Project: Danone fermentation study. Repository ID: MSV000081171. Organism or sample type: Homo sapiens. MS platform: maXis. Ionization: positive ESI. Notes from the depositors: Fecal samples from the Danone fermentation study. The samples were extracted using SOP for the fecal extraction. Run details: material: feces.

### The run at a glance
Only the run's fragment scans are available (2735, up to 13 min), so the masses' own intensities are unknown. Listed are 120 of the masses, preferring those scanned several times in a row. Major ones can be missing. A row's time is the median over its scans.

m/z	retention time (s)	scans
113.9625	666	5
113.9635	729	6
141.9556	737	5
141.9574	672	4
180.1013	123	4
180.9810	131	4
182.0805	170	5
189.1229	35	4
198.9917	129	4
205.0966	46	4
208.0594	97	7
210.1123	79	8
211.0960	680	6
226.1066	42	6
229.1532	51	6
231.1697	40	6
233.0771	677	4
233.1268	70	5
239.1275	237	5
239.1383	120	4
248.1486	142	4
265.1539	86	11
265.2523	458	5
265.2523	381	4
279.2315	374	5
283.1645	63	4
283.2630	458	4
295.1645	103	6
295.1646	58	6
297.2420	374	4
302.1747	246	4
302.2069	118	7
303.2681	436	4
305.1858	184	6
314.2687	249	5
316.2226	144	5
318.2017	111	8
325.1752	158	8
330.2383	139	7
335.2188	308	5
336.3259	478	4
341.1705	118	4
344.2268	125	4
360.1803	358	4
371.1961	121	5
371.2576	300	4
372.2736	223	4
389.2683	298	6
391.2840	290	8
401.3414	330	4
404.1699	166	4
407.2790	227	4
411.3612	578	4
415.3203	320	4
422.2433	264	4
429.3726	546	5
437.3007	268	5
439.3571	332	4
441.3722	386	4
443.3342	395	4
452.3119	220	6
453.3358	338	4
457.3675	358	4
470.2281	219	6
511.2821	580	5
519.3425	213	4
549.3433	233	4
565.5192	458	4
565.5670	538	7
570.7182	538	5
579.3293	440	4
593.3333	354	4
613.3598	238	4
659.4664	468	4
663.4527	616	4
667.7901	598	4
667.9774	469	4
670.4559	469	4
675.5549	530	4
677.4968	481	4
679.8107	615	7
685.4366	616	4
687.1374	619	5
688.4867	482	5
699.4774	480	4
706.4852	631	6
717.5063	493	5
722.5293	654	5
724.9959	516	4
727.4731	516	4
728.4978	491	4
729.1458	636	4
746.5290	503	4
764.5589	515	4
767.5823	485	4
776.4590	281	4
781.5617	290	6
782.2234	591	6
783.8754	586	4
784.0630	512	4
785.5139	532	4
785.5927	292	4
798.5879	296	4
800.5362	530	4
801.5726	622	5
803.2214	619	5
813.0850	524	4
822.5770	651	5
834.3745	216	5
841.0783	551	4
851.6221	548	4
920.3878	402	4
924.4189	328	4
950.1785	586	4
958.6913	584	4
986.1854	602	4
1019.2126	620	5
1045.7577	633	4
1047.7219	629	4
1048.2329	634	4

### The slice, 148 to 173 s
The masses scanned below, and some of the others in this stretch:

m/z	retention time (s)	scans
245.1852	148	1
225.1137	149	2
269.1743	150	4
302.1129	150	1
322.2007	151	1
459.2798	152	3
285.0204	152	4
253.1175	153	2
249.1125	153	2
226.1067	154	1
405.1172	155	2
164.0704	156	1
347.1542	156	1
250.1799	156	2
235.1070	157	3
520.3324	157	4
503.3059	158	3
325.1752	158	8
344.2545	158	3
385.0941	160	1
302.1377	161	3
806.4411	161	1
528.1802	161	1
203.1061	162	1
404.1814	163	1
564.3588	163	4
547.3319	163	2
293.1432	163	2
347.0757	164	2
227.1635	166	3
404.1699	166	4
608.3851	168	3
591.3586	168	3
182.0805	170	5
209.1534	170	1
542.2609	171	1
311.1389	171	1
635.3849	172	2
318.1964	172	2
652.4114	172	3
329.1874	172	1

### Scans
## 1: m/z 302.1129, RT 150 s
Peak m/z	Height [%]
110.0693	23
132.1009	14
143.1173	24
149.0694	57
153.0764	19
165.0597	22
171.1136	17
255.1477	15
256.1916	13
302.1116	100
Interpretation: Tentative composition C15H16N3O4+. This scan alone may not settle the call.

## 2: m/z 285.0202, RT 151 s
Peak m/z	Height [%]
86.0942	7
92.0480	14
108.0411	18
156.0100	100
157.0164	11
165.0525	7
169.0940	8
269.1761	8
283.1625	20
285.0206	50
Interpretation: Tentatively Sulfachloropyridazine, Nc1ccc(S(=O)(=O)Nc2ccc(Cl)nn2)cc1 (C10H9ClN4O2S, [M+H]+). Confidence 0.56.
Peaks: 285.0206 C10H10ClN4O2S+ precursor; 156.0100 C6H6NO2S+; 92.0480 C6H6N+
Candidates for C10H9ClN4O2S [M+H]+, with the chance of each: Sulfachloropyridazine, Nc1ccc(S(=O)(=O)Nc2ccc(Cl)nn2)cc1, p=0.56; Sulfaclozine, Nc1ccc(S(=O)(=O)Nc2cncc(Cl)n2)cc1, p=0.37; sulfachlorpyrazine, Nc1ccc(S(=O)(=O)Nc2cnc(Cl)cn2)cc1, p=0.04; none of these, p=0.03

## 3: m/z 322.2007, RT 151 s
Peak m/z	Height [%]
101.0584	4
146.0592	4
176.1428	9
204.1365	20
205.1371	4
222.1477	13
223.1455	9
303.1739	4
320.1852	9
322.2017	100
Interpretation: Precursor loses C6H10O4 to 176.1428. No formula scored well. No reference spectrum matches.

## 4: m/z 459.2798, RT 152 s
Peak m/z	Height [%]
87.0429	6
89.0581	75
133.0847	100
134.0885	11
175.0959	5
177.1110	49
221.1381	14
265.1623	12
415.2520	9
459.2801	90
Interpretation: [M+H]+ of decaethylene glycol (C20H42O11); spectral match. OCCOCCOCCOCCOCCOCCOCCOCCOCCOCCO. Belongs to Organic oxygen compounds / Organooxygen compounds.
Peaks: 459.2801 C20H43O11+ precursor; 415.2520 C18H39O10+ (loss of C2H4O); 265.1623 C12H25O6+ (piece *CCOCCOCCOCCOCCOCCO); 221.1381 C10H21O5+ (piece *CCOCCOCCOCCOCCO); 177.1110 C8H17O4+ (piece *CCOCCOCCOCCO); 175.0959 C8H15O4+; 133.0847 C6H13O3+ (piece *CCOCCOCCO); 87.0429 C4H7O2+

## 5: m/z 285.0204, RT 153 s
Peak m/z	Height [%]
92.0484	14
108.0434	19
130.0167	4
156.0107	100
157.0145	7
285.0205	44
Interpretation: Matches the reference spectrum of Sulfachloropyridazine. Formula C10H9ClN4O2S, ion [M+H]+, structure Nc1ccc(S(=O)(=O)Nc2ccc(Cl)nn2)cc1. Ambiguous: Sulfaclozine (Nc1ccc(S(=O)(=O)Nc2cncc(Cl)n2)cc1) fits too.
Peaks: 285.0205 C10H10ClN4O2S+ precursor; 156.0107 C6H6NO2S+; 130.0167 C4H5ClN3+; 108.0434 C6H6NO+; 92.0484 C6H6N+

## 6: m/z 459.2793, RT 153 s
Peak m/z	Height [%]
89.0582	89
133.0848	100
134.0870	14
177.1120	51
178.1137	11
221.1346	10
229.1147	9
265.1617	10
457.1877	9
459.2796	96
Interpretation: Likely decaethylene glycol, OCCOCCOCCOCCOCCOCCOCCOCCOCCOCCO (C20H42O11, [M+H]+). Confidence 0.80. Likely class: Organooxygen compounds.
Peaks: 459.2796 C20H43O11+ precursor; 177.1120 C8H17O4+ (piece *CCOCCOCCOCCO); 133.0848 C6H13O3+ (piece *CCOCCOCCO)
Candidates for C20H42O11 [M+H]+, with the chance of each: decaethylene glycol, OCCOCCOCCOCCOCCOCCOCCOCCOCCOCCO, p=0.80; none of these, p=0.20

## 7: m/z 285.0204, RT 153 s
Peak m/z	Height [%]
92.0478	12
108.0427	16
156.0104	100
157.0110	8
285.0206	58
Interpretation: [M+H]+ of C10H9ClN4O2S: Sulfachloropyridazine, Nc1ccc(S(=O)(=O)Nc2ccc(Cl)nn2)cc1. Confidence 0.91. Likely class: Benzene and substituted derivatives.
Peaks: 285.0206 C10H10ClN4O2S+ precursor; 156.0104 C6H6NO2S+ (piece *S(=O)(=O)c1ccc(N)cc1); 108.0427 C4H4N4+•
Candidates for C10H9ClN4O2S [M+H]+, with the chance of each: Sulfachloropyridazine, Nc1ccc(S(=O)(=O)Nc2ccc(Cl)nn2)cc1, p=0.91; Sulfaclozine, Nc1ccc(S(=O)(=O)Nc2cncc(Cl)n2)cc1, p=0.04; none of these, p=0.05

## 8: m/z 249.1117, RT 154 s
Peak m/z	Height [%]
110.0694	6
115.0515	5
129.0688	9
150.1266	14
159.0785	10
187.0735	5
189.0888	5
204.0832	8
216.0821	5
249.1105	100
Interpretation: Tentative composition C14H17O4+.

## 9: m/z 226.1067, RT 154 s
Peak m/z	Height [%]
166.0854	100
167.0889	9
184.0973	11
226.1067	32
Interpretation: Tentative composition C11H16NO4+. This ion alone may not settle the call. Confidence 0.76.
Peaks: 226.1067 C11H16NO4+ precursor; 166.0854 C9H12NO2+ (loss of C2H4O2)

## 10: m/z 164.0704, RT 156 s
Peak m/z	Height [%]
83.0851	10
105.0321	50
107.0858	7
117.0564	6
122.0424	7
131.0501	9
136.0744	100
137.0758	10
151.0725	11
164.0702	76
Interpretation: Ion formula C9H10NO2+; adduct and structure open. This scan alone may not settle the call. Confidence 0.97.
Peaks: 164.0702 C9H10NO2+ precursor; 136.0744 C8H10NO+ (loss of CO); 105.0321 C7H5O+ (loss of C2H5NO)

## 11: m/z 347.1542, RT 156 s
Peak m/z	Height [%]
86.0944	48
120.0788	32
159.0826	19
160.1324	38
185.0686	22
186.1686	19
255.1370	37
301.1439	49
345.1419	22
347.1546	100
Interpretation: Small ions: 160.1324 C8H18NO2+. No formula scored well. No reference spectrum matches.

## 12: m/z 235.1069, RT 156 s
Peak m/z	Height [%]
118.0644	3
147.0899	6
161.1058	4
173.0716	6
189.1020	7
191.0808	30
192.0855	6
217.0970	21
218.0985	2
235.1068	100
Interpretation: Tentatively 4-(2-hydroxyethyl)-6,7-dimethyl-1H-quinoxaline-2,3-dione, Cc1cc2[nH]c(=O)c(=O)n(CCO)c2cc1C (C12H14N2O3, [M+H]+). Confidence 0.57.
Peaks: 235.1068 C12H15N2O3+ precursor; 191.0808 C10H11N2O2+ (loss of C2H4O); 189.1020 C11H13N2O+ (loss of CH2O2); 161.1058 C10H13N2+ (loss of C2H2O3); 147.0899 C9H11N2+ (loss of C3H4O3); 118.0644 C8H8N+
Candidates for C12H14N2O3 [M+H]+, with the chance of each: 4-(2-hydroxyethyl)-6,7-dimethyl-1H-quinoxaline-2,3-dione, Cc1cc2[nH]c(=O)c(=O)n(CCO)c2cc1C, p=0.57; none of these, p=0.43

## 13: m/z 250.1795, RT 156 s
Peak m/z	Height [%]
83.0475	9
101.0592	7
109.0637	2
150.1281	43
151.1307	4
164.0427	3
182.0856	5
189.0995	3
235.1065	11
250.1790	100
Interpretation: Ion formula C15H24NO2+; adduct and structure open. This scan alone may not settle the call.

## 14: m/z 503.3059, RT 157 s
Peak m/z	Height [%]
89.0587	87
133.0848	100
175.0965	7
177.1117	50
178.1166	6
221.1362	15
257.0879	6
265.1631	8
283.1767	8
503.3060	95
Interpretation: Putatively undecaethylene glycol (C22H46O12, [M+H]+): OCCOCCOCCOCCOCCOCCOCCOCCOCCOCCOCCO.
Peaks: 503.3060 C22H47O12+ precursor; 265.1631 C12H25O6+ (piece *CCOCCOCCOCCOCCOCCO); 221.1362 C10H21O5+ (piece *CCOCCOCCOCCOCCO); 177.1117 C8H17O4+ (piece *CCOCCOCCOCCO); 175.0965 C8H15O4+; 133.0848 C6H13O3+ (piece *CCOCCOCCO); 89.0587 C4H9O2+ (piece *CCOCCO)

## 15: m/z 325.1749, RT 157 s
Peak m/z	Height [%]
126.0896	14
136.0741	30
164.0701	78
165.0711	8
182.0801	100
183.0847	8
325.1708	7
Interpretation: Likely formula C16H24N2O5 ([M+H]+, ion C16H25N2O5+). This scan alone may not settle the call. Confidence 0.80.
Peaks: 325.1708 C16H25N2O5+ precursor; 182.0801 C9H12NO3+; 164.0701 C9H10NO2+; 136.0741 C8H10NO+

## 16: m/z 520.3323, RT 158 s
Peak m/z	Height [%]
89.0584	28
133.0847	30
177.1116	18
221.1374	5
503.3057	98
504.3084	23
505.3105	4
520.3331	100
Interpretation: Appears at about the same time as scan 14, and together they fit one molecule, C22H46O12, as [M+H]+ there and [M+NH4]+ here. Going by this scan only: No formula scored well. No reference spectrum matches.

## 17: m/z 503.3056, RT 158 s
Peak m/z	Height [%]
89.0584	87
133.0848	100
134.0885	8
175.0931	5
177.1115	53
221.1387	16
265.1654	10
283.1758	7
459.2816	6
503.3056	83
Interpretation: Likely undecaethylene glycol, OCCOCCOCCOCCOCCOCCOCCOCCOCCOCCOCCO (C22H46O12, [M+H]+). Confidence 0.78. Likely class: Organooxygen compounds. This scan alone may not settle the call.
Peaks: 177.1115 C8H17O4+ (piece *CCOCCOCCOCCO); 133.0848 C6H13O3+ (piece *CCOCCOCCO); 89.0584 C4H9O2+ (piece *CCOCCO)
Candidates for C22H46O12 [M+H]+, with the chance of each: undecaethylene glycol, OCCOCCOCCOCCOCCOCCOCCOCCOCCOCCOCCO, p=0.78; none of these, p=0.22

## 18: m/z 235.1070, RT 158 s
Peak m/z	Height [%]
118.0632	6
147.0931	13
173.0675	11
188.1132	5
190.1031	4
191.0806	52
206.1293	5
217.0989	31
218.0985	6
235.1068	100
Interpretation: Ion formula C12H15N2O3+; adduct and structure open. This scan alone may not settle the call.

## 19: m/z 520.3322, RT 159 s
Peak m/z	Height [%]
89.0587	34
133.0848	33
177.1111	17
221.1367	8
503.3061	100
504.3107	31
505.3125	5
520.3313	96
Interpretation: Appears at about the same time as scan 14, and together they fit one molecule, C22H46O12, as [M+H]+ there and [M+NH4]+ here. The ion is then C22H50NO12+.

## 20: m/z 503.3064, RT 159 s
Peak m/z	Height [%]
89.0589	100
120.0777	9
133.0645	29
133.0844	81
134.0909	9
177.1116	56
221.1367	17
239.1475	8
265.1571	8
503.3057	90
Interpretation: Likely undecaethylene glycol, OCCOCCOCCOCCOCCOCCOCCOCCOCCOCCOCCO (C22H46O12, [M+H]+). Confidence 0.78. Likely class: Organooxygen compounds. This scan alone may not settle the call.
Peaks: 503.3057 C22H47O12+ precursor; 265.1571 C19H21O+; 239.1475 C10H23O6+ (piece *OCCOCCOCCOCCOCCO); 221.1367 C10H21O5+ (piece *CCOCCOCCOCCOCCO); 177.1116 C8H17O4+ (piece *CCOCCOCCOCCO); 133.0844 C6H13O3+ (piece *CCOCCOCCO); 133.0645 C9H9O+; 89.0589 C4H9O2+ (piece *CCOCCO)
Candidates for C22H46O12 [M+H]+, with the chance of each: undecaethylene glycol, OCCOCCOCCOCCOCCOCCOCCOCCOCCOCCOCCO, p=0.78; none of these, p=0.22

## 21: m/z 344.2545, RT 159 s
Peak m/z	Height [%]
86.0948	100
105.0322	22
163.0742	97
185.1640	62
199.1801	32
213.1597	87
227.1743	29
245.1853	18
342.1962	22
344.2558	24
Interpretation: Likely formula C17H33N3O4 ([M+H]+, ion C17H34N3O4+). Confidence 0.97. Likely class: Polypeptides.
Peaks: 344.2558 C17H34N3O4+ precursor; 245.1853 C12H25N2O3+ (loss of C5H9NO); 227.1743 C12H23N2O2+; 199.1801 C11H23N2O+; 185.1640 C10H21N2O+; 163.0742 C10H11O2+; 105.0322 C7H5O+

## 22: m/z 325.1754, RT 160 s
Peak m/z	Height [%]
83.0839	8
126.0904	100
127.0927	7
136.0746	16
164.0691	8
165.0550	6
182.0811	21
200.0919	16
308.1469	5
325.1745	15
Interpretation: Tentative composition C16H25N2O5+. Confidence 0.58.
Peaks: 325.1745 C16H25N2O5+ precursor; 308.1469 C16H22NO5+ (loss of NH3); 182.0811 C9H12NO3+; 164.0691 C9H10NO2+; 136.0746 C8H10NO+; 126.0904 C7H12NO+

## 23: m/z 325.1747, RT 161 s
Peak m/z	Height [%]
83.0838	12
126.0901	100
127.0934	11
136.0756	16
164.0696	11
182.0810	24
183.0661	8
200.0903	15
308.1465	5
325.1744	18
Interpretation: Tentative composition C16H25N2O5+. Confidence 0.58.
Peaks: 325.1744 C16H25N2O5+ precursor; 308.1465 C16H22NO5+ (loss of NH3); 200.0903 C9H14NO4+; 182.0810 C9H12NO3+; 164.0696 C9H10NO2+; 136.0756 C8H10NO+; 126.0901 C7H12NO+

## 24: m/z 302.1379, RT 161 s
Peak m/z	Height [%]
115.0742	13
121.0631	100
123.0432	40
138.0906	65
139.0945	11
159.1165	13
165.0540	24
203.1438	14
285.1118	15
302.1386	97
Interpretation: Ion formula C17H20NO4+; adduct and structure open. This scan alone may not settle the call. Confidence 0.96.
Peaks: 285.1118 C17H17O4+ (loss of NH3); 165.0540 C9H9O3+; 159.1165 C12H15+; 138.0906 C8H12NO+; 123.0432 C7H7O2+; 115.0742 C6H11O2+

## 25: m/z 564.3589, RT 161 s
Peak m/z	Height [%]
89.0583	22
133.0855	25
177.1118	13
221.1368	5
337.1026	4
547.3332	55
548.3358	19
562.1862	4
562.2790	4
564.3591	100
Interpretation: Ion formula C24H54NO13+; adduct and structure open. This scan alone may not settle the call.

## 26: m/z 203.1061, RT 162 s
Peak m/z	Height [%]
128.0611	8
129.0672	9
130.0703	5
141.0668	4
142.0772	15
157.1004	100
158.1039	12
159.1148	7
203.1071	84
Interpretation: Precursor loses CH2O2 to 157.1004. Small ions: 157.1004 C12H13+. Ranked ion formulas (unconfirmed): C13H15O2+ 0.76. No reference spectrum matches.

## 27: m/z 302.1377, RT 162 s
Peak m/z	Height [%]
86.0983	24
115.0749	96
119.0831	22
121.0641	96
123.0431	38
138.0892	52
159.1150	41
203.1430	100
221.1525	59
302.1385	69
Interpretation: Tentative composition C17H20NO4+.

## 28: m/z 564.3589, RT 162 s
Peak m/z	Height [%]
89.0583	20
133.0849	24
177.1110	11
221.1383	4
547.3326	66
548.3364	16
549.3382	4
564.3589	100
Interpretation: Ion formula C24H54NO13+; adduct and structure open. This scan alone may not settle the call.

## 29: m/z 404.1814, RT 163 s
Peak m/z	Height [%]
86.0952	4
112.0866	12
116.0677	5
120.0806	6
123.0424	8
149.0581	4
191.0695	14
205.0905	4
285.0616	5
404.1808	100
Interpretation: Small ions: 120.0806 C8H10N+, 112.0866 C5H10N3+. Possible markers: 120.0806 (phenylalanine immonium). No formula scored well. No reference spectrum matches.

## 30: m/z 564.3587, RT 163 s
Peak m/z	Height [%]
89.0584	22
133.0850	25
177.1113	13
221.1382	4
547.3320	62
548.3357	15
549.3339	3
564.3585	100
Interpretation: [M+NH4]+ of C24H50O13: dodecaethylene glycol, OCCOCCOCCOCCOCCOCCOCCOCCOCCOCCOCCOCCO.

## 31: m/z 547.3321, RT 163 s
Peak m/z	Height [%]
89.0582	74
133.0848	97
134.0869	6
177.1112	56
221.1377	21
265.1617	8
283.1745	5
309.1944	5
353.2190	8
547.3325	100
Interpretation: Elutes with scan 30, and the two masses fit one molecule, C24H50O13, as [M+NH4]+ there and [M+H]+ here. Likely dodecaethylene glycol, OCCOCCOCCOCCOCCOCCOCCOCCOCCOCCOCCOCCO (C24H50O13, [M+H]+). Confidence 0.71. Likely class: Organooxygen compounds.
Peaks: 547.3325 C24H51O13+ precursor; 283.1745 C12H27O7+ (piece *OCCOCCOCCOCCOCCOCCO); 221.1377 C10H21O5+ (piece *CCOCCOCCOCCOCCO); 177.1112 C8H17O4+ (piece *CCOCCOCCOCCO); 133.0848 C6H13O3+ (piece *CCOCCOCCO); 89.0582 C4H9O2+ (piece *CCOCCO)
Candidates for C24H50O13 [M+H]+, with the chance of each: dodecaethylene glycol, OCCOCCOCCOCCOCCOCCOCCOCCOCCOCCOCCOCCO, p=0.71; none of these, p=0.29

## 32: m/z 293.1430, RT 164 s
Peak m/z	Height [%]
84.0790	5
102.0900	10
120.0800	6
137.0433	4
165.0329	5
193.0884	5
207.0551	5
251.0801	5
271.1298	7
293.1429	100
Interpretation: Small ions: 120.0800 C8H10N+. Possible markers: 120.0800 (phenylalanine immonium). No formula scored well. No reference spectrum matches.

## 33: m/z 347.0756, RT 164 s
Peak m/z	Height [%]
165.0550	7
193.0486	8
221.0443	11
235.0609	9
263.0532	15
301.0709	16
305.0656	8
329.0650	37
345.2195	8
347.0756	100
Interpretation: No formula scored well. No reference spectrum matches.

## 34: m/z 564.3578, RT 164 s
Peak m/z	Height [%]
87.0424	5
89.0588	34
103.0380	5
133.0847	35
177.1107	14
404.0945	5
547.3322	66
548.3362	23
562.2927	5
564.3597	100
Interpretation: Small ions: 103.0380 C4H7O3+, 89.0588 C4H9O2+. Possible markers: 89.0588 (polyethylene glycol unit). No formula scored well. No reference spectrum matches.

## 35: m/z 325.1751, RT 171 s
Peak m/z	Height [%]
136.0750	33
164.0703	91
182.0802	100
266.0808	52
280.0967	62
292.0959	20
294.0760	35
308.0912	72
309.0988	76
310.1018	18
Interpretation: Tentative composition C16H25N2O5+.

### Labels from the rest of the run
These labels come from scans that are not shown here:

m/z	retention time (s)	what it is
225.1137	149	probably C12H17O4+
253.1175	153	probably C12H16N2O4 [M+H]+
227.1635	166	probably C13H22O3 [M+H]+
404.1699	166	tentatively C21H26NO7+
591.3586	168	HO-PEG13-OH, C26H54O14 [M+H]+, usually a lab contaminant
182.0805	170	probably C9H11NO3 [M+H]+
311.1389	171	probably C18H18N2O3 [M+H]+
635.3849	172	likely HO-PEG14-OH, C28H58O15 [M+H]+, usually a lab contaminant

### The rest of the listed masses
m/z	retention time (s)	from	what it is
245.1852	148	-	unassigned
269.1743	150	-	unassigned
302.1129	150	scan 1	tentatively C15H16N3O4+
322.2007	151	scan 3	unassigned
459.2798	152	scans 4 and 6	putatively decaethylene glycol, C20H42O11 [M+H]+, usually a lab contaminant
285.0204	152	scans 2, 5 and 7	putatively Sulfachloropyridazine or an isomer, C10H9ClN4O2S [M+H]+, often an added standard
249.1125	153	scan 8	tentatively C14H17O4+
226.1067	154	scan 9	tentatively C11H16NO4+
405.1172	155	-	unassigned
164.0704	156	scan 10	probably C9H10NO2+
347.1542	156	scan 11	unassigned
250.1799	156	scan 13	probably C15H24NO2+
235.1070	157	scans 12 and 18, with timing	tentatively 4-(2-hydroxyethyl)-6,7-dimethyl-1H-quinoxaline-2,3-dione, C12H14N2O3 [M+H]+, though it may just be [M+H-H2O]+ of the molecule that gives 253.1175 (C12H16N2O4)
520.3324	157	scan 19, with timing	probably [M+NH4]+ of the molecule that gives 503.3059 (putatively undecaethylene glycol), usually a lab contaminant
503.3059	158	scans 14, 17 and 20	putatively undecaethylene glycol, C22H46O12 [M+H]+, usually a lab contaminant
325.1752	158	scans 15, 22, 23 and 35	probably C16H24N2O5 [M+H]+
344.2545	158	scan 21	probably C17H33N3O4 [M+H]+
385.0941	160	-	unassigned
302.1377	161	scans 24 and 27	probably C17H20NO4+
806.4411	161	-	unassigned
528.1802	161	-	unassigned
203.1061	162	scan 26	unassigned
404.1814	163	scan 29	unassigned
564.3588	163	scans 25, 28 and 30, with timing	probably [M+NH4]+ of the molecule that gives 547.3319 (likely dodecaethylene glycol), usually a lab contaminant
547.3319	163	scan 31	likely dodecaethylene glycol, C24H50O13 [M+H]+, usually a lab contaminant
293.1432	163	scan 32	unassigned
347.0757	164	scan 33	unassigned
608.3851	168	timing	probably [M+NH4]+ of the molecule that gives 591.3586 (HO-PEG13-OH), usually a lab contaminant
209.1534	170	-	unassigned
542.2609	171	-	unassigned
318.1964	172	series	probably a PEG-type polymer or detergent, one of a series with steps of C2H4O
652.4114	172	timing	probably [M+NH4]+ of the molecule that gives 635.3849 (likely HO-PEG14-OH), usually a lab contaminant
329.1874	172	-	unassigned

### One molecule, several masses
- At 158 s, 2 masses probably come from one molecule, putatively undecaethylene glycol (C22H46O12), usually a lab contaminant: 503.3059 [M+H]+ and 520.3324 [M+NH4]+.
- At 163 s, 2 masses probably come from one molecule, likely dodecaethylene glycol (C24H50O13), usually a lab contaminant: 547.3319 [M+H]+ and 564.3588 [M+NH4]+.
- At 168 s, 2 masses probably come from one molecule, HO-PEG13-OH (C26H54O14), usually a lab contaminant: 591.3586 [M+H]+ and 608.3851 [M+NH4]+.
- At 172 s, 2 masses probably come from one molecule, likely HO-PEG14-OH (C28H58O15), usually a lab contaminant: 635.3849 [M+H]+ and 652.4114 [M+NH4]+.